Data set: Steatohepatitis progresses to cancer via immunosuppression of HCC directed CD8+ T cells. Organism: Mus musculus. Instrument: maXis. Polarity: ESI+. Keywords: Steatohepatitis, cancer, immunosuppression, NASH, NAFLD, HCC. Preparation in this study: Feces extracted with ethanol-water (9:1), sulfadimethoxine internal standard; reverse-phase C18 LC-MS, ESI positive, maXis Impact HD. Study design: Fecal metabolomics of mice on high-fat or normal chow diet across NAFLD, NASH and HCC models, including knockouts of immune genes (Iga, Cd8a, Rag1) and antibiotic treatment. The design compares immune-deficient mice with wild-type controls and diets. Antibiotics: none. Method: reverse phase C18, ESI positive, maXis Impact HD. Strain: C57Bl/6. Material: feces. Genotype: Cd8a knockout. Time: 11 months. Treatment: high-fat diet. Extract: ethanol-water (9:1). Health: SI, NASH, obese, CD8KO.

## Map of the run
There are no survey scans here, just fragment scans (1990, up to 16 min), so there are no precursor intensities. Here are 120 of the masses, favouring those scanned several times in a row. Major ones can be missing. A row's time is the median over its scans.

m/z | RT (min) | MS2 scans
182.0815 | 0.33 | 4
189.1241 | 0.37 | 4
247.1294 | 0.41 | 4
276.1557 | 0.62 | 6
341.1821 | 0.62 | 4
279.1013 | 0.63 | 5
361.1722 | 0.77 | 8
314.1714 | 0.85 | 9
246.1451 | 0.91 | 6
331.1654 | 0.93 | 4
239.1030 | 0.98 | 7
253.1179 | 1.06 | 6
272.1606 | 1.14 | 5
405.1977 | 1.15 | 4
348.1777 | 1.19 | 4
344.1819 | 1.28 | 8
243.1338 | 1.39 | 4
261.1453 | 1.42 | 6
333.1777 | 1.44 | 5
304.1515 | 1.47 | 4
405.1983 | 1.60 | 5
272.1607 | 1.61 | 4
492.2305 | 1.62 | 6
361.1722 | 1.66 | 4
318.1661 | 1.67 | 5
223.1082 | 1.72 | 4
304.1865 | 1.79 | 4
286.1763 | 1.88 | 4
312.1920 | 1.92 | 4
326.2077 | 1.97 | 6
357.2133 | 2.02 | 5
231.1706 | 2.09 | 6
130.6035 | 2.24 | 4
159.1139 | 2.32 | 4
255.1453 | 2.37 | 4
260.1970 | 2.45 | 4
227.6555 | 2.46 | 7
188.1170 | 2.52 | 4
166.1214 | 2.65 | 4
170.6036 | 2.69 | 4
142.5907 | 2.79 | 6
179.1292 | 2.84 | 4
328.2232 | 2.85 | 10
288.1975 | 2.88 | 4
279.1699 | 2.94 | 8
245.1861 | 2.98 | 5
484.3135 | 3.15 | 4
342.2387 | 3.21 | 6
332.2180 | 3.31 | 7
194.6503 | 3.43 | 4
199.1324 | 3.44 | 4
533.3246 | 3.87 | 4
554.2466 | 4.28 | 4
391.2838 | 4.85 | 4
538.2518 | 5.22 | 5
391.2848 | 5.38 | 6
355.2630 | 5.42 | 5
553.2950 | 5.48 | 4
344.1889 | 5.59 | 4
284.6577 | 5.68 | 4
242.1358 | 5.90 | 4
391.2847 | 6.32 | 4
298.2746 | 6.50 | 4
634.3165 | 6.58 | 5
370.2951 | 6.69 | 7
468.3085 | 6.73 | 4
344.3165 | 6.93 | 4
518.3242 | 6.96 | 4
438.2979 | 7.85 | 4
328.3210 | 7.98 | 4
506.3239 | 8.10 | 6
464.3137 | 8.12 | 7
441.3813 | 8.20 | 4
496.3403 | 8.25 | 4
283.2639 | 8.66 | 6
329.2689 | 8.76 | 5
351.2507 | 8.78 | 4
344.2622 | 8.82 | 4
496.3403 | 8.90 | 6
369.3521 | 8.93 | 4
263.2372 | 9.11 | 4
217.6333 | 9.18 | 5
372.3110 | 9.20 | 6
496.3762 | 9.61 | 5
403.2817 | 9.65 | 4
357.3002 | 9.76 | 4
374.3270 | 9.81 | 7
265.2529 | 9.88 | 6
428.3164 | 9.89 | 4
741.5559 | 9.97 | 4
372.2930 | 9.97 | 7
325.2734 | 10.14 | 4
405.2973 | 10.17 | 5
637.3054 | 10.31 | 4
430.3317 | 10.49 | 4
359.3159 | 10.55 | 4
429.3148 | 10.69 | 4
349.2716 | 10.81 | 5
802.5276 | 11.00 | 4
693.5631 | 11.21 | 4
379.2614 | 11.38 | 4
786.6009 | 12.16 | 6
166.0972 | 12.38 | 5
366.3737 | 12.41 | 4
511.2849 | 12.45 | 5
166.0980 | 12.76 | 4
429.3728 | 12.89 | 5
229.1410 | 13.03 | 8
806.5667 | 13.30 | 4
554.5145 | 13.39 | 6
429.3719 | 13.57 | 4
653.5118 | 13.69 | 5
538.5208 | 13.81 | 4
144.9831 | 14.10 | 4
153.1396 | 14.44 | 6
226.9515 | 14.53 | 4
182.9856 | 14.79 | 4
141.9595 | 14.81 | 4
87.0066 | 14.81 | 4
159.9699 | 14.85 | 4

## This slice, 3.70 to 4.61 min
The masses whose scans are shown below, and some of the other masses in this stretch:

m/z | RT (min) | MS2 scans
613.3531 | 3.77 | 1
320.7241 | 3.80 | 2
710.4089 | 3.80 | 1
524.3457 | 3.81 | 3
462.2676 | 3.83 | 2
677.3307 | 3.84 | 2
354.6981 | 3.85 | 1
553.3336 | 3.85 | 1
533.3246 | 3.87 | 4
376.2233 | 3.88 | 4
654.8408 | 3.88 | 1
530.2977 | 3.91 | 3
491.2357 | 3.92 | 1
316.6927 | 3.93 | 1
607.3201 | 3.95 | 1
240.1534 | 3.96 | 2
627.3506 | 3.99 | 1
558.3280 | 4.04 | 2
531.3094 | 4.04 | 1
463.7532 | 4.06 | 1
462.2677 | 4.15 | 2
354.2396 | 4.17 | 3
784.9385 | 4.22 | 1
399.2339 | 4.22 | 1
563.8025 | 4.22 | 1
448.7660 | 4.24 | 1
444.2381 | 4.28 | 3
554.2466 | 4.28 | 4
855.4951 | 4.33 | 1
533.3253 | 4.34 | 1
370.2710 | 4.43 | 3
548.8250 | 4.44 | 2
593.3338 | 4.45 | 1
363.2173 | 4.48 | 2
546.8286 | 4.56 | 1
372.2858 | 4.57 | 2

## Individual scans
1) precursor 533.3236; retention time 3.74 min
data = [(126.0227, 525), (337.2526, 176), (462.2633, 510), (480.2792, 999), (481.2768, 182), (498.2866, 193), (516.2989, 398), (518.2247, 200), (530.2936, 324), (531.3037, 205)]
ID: Tentatively Taurocholic acid, CC(CCC(=O)NCCS(=O)(=O)O)C1CCC2C3C(O)CC4CC(O)CCC4(C)C3CC(O)C12C or a related isomer (C26H45NO7S, [M+NH4]+). (p = 0.58). Class: Steroids and steroid derivatives.
Peak assignments:
516.2989: C26H46NO7S+ (loss of NH3)
481.2768: C25H41N2O5S+
480.2792: C26H42NO5S+ (loss of 2 H2O + NH3)
126.0227: C2H8NO3S+

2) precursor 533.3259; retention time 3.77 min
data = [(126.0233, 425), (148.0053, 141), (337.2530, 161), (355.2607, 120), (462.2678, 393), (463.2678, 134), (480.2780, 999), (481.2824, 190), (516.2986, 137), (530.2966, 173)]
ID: Tentatively taurohyocholic acid, CC(CCC(=O)NCCS(=O)(=O)O)C1CCC2C3C(O)C(O)C4CC(O)CCC4(C)C3CCC12C or a related isomer (C26H45NO7S, [M+NH4]+). (p = 0.55). Class: Steroids and steroid derivatives.
Peak assignments:
516.2986: C26H46NO7S+ (loss of NH3)
480.2780: C26H42NO5S+ (loss of 2 H2O + NH3)
462.2678: C26H40NO4S+
355.2607: C19H35N2O4+
126.0233: C2H8NO3S+
Candidates for C26H45NO7S [M+NH4]+, with the chance of each:
0.14 taurohyocholic acid, CC(CCC(=O)NCCS(=O)(=O)O)C1CCC2C3C(O)C(O)C4CC(O)CCC4(C)C3CCC12C
0.86 other

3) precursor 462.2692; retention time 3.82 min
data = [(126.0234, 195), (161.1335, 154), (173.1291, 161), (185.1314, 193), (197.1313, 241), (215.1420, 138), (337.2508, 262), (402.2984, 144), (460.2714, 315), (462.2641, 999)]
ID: Fragments with one fitting formula: 161.1335 C12H17+. No formula scored well. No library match.

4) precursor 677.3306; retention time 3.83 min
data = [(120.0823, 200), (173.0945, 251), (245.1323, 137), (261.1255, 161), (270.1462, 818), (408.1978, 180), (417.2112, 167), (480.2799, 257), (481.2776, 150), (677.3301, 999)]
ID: Likely NC(Cc1ccc(O)cc1)C(=O)N1CCCC1C(=O)NC(Cc1ccccc1)C(=O)N1CCCC1C(=O)NCC(=O)N1CCCC1C(=O)O or a close isomer (C35H44N6O8, [M+H]+). (p = 0.70).
Peak assignments:
677.3301: precursor
480.2799: C30H34N5O+
417.2112: C16H29N6O7+
408.1978: C28H26NO2+
270.1462: C12H20N3O4+
261.1255: C14H17N2O3+
245.1323: C19H17+
173.0945: C10H11N3+•

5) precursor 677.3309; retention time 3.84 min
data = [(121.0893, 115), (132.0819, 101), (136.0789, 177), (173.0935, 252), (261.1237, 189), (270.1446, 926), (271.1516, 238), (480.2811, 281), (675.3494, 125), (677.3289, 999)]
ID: Likely NC(Cc1ccc(O)cc1)C(=O)N1CCCC1C(=O)NC(Cc1ccccc1)C(=O)N1CCCC1C(=O)NCC(=O)N1CCCC1C(=O)O or a close isomer (C35H44N6O8, [M+H]+). (p = 0.70). Class: Carboxylic acids and derivatives.
Peak assignments:
677.3289: precursor
480.2811: C23H38N5O6+
261.1237: C14H17N2O3+
173.0935: C7H13N2O3+
132.0819: C9H10N+
121.0893: C8H11N+•

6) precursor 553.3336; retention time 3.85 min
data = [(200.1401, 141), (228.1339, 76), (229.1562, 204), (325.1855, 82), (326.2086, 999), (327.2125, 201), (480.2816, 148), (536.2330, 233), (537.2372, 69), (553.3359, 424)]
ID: Tentative composition C26H45N6O7+. The call may need more than this one scan. (p = 0.53).
Peak assignments:
553.3359: precursor
480.2816: C23H38N5O6+ (loss of C3H7NO)
326.2086: C16H28N3O4+
229.1562: C11H21N2O3+
200.1401: C9H18N3O2+
Candidates for C26H44N6O7 [M+H]+, with the chance of each:
0.19 CC(C)CC(N)C(=O)N1CCCC1C(=O)NC(C(=O)N1CCCC1C(=O)NC(CCC(N)=O)C(=O)O)C(C)C
0.03 CCC(C)C(N)C(=O)N1CCCC1C(=O)NC(C(=O)N1CCCC1C(=O)NC(CCC(N)=O)C(=O)O)C(C)C (in silico)
0.78 other

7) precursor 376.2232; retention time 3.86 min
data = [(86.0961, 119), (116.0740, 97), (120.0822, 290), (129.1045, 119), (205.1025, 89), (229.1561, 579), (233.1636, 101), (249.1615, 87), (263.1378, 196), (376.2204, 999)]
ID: Fragments with one fitting formula: 86.0961 C5H12N+. Often a marker: 86.0961 (leucine or isoleucine immonium); isomers are possible. No formula scored well. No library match.

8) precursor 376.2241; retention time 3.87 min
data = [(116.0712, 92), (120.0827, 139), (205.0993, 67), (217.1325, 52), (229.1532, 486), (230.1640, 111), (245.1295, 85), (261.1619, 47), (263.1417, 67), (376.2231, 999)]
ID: Tentative composition C20H30N3O4+.

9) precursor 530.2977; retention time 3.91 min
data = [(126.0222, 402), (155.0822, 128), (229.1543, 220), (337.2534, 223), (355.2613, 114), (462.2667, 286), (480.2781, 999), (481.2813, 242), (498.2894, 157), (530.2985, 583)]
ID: Fragments with one fitting formula: 155.0822 C7H11N2O2+. No formula scored well. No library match.

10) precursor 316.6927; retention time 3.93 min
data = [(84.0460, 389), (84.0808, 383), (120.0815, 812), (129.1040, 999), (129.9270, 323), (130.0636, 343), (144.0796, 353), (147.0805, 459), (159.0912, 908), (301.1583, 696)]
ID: Fragments with one fitting formula: 84.0808 C5H10N+. Often a marker: 84.0808 (lysine or pipecolate immonium); isomers are possible. No formula scored well. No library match.

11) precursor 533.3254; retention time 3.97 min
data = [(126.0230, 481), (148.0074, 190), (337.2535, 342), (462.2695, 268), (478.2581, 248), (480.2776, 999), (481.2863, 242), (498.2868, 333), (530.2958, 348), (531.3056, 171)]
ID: Tentatively Taurocholic acid, CC(CCC(=O)NCCS(=O)(=O)O)C1CCC2C3C(O)CC4CC(O)CCC4(C)C3CC(O)C12C or a related isomer (C26H45NO7S, [M+NH4]+). (p = 0.58). Class: Steroids and steroid derivatives.
Peak assignments:
481.2863: C26H43NO5S+•
480.2776: C26H42NO5S+ (loss of 2 H2O + NH3)
462.2695: C26H40NO4S+
148.0074: C4H6NO3S+
126.0230: C2H8NO3S+

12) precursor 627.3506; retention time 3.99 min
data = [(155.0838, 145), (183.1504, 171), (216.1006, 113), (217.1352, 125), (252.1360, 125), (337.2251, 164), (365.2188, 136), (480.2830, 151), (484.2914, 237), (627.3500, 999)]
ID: Likely formula C32H46N6O7 ([M+H]+, ion C32H47N6O7+). (p = 0.80). Class: Polypeptides.
Peak assignments:
627.3500: precursor
480.2830: C23H38N5O6+
365.2188: C18H29N4O4+
252.1360: C12H18N3O3+
217.1352: C13H17N2O+
183.1504: C10H19N2O+
Candidates for C32H46N6O7 [M+H]+, with the chance of each:
0.07 CCC(C)C(NC(=O)C1CCCN1C(=O)CNC(=O)C1CCCN1C(=O)C(N)Cc1ccccc1)C(=O)N1CCCC1C(=O)O (in silico)
0.05 CC(C)CC(NC(=O)C1CCCN1C(=O)CNC(=O)C1CCCN1C(=O)C(N)Cc1ccccc1)C(=O)N1CCCC1C(=O)O (in silico)
0.88 other

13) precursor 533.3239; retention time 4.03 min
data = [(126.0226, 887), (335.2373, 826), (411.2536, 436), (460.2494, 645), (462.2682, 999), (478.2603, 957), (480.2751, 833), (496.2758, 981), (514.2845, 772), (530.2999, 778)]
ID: Tentatively Taurocholic acid, CC(CCC(=O)NCCS(=O)(=O)O)C1CCC2C3C(O)CC4CC(O)CCC4(C)C3CC(O)C12C or a related isomer (C26H45NO7S, [M+NH4]+).

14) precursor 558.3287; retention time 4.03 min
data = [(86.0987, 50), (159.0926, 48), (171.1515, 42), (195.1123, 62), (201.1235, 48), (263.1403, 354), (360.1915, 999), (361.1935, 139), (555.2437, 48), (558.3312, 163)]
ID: Tentatively CC(C)C(N)C(=O)NC(C(=O)N1CCCC1C(=O)N1CCCC1C(=O)NC(Cc1ccccc1)C(=O)O)C(C)C or a related isomer (C29H43N5O6, [M+H]+). (p = 0.64). Class: Polypeptides.
Peak assignments:
360.1915: C19H26N3O4+
263.1403: C14H19N2O3+
201.1235: C9H17N2O3+
159.0926: C10H11N2+

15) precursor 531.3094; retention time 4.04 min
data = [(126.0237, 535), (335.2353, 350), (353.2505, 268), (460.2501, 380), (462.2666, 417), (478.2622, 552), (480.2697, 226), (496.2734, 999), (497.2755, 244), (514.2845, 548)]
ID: Likely formula C26H43NO7S ([M+NH4]+, ion C26H47N2O7S+). (p = 0.92). Class: Steroids and steroid derivatives.
Peak assignments:
514.2845: C26H44NO7S+ (loss of NH3)
496.2734: C26H42NO6S+ (loss of H2O + NH3)
480.2697: C25H40N2O5S+•
478.2622: C26H40NO5S+ (loss of 2 H2O + NH3)
460.2501: C23H40O7S+•
335.2353: C19H31N2O3+
Candidates for C26H43NO7S [M+NH4]+, with the chance of each:
0.19 7-oxo-taurodeoxycholate, CC(CCC(=O)NCCS(=O)(=O)O)C1CCC2C3C(=O)CC4CC(O)CCC4(C)C3CC(O)C12C
0.81 other

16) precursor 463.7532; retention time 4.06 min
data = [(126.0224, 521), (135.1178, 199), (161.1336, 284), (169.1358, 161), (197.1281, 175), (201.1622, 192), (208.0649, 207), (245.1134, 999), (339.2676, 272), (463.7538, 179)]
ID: Fragments with one fitting formula: 161.1336 C12H17+, 135.1178 C10H15+. No formula scored well. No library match.

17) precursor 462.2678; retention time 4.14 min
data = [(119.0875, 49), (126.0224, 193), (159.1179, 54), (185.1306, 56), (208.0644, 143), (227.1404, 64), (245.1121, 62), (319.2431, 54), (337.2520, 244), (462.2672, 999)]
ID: Tentative composition C26H40NO4S+. (p = 0.64).
Peak assignments:
462.2672: precursor
337.2520: C24H33O+
319.2431: C24H31+
208.0644: C7H14NO4S+
159.1179: C12H15+
126.0224: C2H8NO3S+

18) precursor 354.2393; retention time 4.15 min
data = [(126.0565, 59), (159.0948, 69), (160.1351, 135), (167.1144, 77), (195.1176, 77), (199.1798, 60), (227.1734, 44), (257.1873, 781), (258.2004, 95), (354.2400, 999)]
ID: Likely formula C18H31N3O4 ([M+H]+, ion C18H32N3O4+). (p = 0.72).
Peak assignments:
354.2400: precursor
257.1873: C13H25N2O3+ (loss of C5H7NO)
195.1176: C15H15+

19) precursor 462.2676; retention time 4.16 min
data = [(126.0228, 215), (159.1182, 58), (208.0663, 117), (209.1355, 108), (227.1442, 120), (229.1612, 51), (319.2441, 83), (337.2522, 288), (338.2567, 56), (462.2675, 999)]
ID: Ion formula C26H40NO4S+; adduct and structure open. (p = 0.96). Class: Steroids and steroid derivatives.
Peak assignments:
462.2675: precursor
337.2522: C24H33O+
319.2441: C24H31+
227.1442: C16H19O+
209.1355: C13H21S+
159.1182: C12H15+
126.0228: C2H8NO3S+

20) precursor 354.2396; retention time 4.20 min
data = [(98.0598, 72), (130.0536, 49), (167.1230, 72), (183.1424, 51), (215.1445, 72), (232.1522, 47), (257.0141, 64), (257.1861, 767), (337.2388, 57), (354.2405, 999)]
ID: Tentative composition C18H32N3O4+. A better scan would help confirm this. (p = 0.88).
Peak assignments:
354.2405: precursor
257.1861: C13H25N2O3+ (loss of C5H7NO)
215.1445: C15H19O+
98.0598: C5H8NO+

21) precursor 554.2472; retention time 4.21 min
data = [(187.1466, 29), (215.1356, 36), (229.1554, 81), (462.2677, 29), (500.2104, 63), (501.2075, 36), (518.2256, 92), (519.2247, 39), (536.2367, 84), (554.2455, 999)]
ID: Losses from the precursor: H2O to 536.2367, 2 H2O to 518.2256. No formula scored well. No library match.

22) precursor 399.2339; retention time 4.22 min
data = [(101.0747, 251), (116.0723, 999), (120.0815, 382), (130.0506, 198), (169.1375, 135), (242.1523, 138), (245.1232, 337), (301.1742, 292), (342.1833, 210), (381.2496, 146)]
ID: Fragments with one fitting formula: 130.0506 C5H8NO3+, 120.0815 C8H10N+. Often a marker: 120.0815 (phenylalanine immonium); isomers are possible. No formula scored well. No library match.

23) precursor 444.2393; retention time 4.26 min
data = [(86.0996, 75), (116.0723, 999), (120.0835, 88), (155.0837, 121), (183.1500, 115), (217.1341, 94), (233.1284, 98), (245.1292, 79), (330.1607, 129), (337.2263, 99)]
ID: Tentative composition C25H34NO6+. A better scan would help confirm this. Some main peaks are unassigned, so the spectrum may be mixed.

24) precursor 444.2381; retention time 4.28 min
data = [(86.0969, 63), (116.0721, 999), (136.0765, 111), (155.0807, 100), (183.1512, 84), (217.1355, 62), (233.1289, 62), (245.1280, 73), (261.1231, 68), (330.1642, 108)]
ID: Tentative composition C25H34NO6+. A better scan would help confirm this.

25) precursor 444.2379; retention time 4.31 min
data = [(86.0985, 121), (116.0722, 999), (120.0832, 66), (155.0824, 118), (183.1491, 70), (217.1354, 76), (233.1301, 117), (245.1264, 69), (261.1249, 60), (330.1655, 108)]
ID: Tentative composition C25H34NO6+. A better scan would help confirm this. Some main peaks are unassigned, so the spectrum may be mixed.

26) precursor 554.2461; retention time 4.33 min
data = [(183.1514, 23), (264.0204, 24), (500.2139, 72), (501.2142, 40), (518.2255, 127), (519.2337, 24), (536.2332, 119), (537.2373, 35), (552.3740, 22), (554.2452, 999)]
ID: Losses from the precursor: 2 H2O to 518.2255, 3 H2O to 500.2139. No formula scored well. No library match.

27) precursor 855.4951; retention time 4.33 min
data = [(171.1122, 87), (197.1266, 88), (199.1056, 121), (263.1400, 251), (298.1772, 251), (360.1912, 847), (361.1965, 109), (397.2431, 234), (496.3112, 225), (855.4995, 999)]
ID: Tentatively CC(C)C(NC(=O)C(NC(=O)C1CCCN1C(=O)C(N)C(C)O)C(C)C)C(=O)NC(C(=O)N1CCCC1C(=O)N1CCCC1C(=O)NC(Cc1ccccc1)C(=O)O)C(C)C or a related isomer (C43H66N8O10, [M+H]+). (p = 0.61). Class: Polypeptides.
Peak assignments:
855.4995: precursor
263.1400: C14H19N2O3+

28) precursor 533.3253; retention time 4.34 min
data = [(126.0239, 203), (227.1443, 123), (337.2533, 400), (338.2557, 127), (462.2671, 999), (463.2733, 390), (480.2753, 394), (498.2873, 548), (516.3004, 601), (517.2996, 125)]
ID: Likely Taurocholic acid, CC(CCC(=O)NCCS(=O)(=O)O)C1CCC2C3C(O)CC4CC(O)CCC4(C)C3CC(O)C12C or a close isomer (C26H45NO7S, [M+NH4]+). (p = 0.83). Class: Steroids and steroid derivatives.
Peak assignments:
516.3004: C26H46NO7S+ (loss of NH3)
462.2671: C26H40NO4S+
227.1443: C16H19O+
Candidates for C26H45NO7S [M+NH4]+, with the chance of each:
0.43 Taurocholic acid, CC(CCC(=O)NCCS(=O)(=O)O)C1CCC2C3C(O)CC4CC(O)CCC4(C)C3CC(O)C12C
0.09 CC(CCC(=O)NCCS(=O)(=O)O)C1CCC2C3(O)CCC4CC(O)CCC4(C)C3CC(O)C12C
0.05 CC(CCC(=O)NCCS(=O)(=O)O)C1CCC2C3C(O)CC4CC(O)CCC4(C)C3(O)CCC12C
0.05 CC1CC(O)CC2CC(O)C3C(CC(O)C4(C)C(C(C)CCC(=O)NCCS(=O)(=O)O)CCC34)C12
0.04 CC(CCC(=O)NCCS(=O)(=O)O)C1C(O)CC2C3C(O)CC4CC(O)CCC4(C)C3CCC21C
0.34 other

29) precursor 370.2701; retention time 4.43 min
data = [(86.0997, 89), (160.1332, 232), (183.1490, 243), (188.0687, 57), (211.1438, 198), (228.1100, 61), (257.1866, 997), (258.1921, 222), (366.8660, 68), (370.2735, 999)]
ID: Ion formula C19H36N3O4+; adduct and structure open. (p = 0.97).
Peak assignments:
370.2735: precursor
257.1866: C13H25N2O3+
211.1438: C11H19N2O2+
183.1490: C10H19N2O+
160.1332: C8H18NO2+

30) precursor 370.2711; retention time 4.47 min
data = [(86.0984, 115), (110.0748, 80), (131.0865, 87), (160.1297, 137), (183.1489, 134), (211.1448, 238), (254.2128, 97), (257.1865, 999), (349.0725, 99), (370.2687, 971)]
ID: Fragments with one fitting formula: 131.0865 C10H11+. No formula scored well. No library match.

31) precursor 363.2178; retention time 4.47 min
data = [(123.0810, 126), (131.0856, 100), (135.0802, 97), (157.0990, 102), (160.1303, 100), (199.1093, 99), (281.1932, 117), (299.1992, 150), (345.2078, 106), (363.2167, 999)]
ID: Ion formula C21H31O5+; adduct and structure open. A better scan would help confirm this.

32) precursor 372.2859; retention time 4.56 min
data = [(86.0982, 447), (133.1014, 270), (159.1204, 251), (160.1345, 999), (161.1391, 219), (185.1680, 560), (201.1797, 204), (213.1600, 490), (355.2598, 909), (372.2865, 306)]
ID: Likely formula C19H37N3O4 ([M+H]+, ion C19H38N3O4+).

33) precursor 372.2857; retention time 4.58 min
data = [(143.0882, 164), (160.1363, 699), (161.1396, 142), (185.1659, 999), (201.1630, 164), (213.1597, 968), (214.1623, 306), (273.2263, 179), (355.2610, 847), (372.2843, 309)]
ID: Likely formula C19H37N3O4 ([M+H]+, ion C19H38N3O4+).

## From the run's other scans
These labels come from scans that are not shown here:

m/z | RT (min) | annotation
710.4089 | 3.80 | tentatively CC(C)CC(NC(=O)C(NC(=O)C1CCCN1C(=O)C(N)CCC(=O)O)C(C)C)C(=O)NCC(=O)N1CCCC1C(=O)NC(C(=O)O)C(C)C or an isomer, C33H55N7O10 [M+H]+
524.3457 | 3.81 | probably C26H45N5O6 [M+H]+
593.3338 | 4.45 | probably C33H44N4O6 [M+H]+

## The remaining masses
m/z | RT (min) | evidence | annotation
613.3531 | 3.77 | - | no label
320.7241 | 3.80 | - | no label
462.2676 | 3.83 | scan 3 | no label
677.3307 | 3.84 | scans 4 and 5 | likely NC(Cc1ccc(O)cc1)C(=O)N1CCCC1C(=O)NC(Cc1ccccc1)C(=O)N1CCCC1C(=O)NCC(=O)N1CCCC1C(=O)O or an isomer, C35H44N6O8 [M+H]+
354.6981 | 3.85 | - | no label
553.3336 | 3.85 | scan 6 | tentatively C26H45N6O7+
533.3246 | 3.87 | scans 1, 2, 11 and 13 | tentatively Taurocholic acid or an isomer, C26H45NO7S [M+NH4]+
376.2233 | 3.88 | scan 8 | tentatively C20H30N3O4+
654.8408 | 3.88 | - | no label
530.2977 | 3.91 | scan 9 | no label
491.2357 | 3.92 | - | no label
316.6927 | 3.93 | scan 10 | no label
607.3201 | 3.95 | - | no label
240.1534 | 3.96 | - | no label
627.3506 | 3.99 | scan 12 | probably C32H46N6O7 [M+H]+
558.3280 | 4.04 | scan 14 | tentatively CC(C)C(N)C(=O)NC(C(=O)N1CCCC1C(=O)N1CCCC1C(=O)NC(Cc1ccccc1)C(=O)O)C(C)C or an isomer, C29H43N5O6 [M+H]+
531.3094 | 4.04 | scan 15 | probably C26H43NO7S [M+NH4]+
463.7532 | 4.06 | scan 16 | no label
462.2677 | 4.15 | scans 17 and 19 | tentatively C26H40NO4S+
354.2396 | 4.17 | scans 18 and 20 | probably C18H31N3O4 [M+H]+
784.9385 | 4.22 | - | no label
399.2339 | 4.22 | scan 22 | no label
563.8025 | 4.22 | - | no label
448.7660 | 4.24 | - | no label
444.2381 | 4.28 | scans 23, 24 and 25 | tentatively C25H34NO6+ (the spectrum may be mixed)
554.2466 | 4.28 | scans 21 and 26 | no label
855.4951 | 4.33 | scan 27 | tentatively CC(C)C(NC(=O)C(NC(=O)C1CCCN1C(=O)C(N)C(C)O)C(C)C)C(=O)NC(C(=O)N1CCCC1C(=O)N1CCCC1C(=O)NC(Cc1ccccc1)C(=O)O)C(C)C or an isomer, C43H66N8O10 [M+H]+
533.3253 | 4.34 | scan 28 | likely Taurocholic acid or an isomer, C26H45NO7S [M+NH4]+
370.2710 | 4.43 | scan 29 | C19H36N3O4+
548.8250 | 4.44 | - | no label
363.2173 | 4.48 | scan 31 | probably C21H31O5+
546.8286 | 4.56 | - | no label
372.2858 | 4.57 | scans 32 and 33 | probably C19H37N3O4 [M+H]+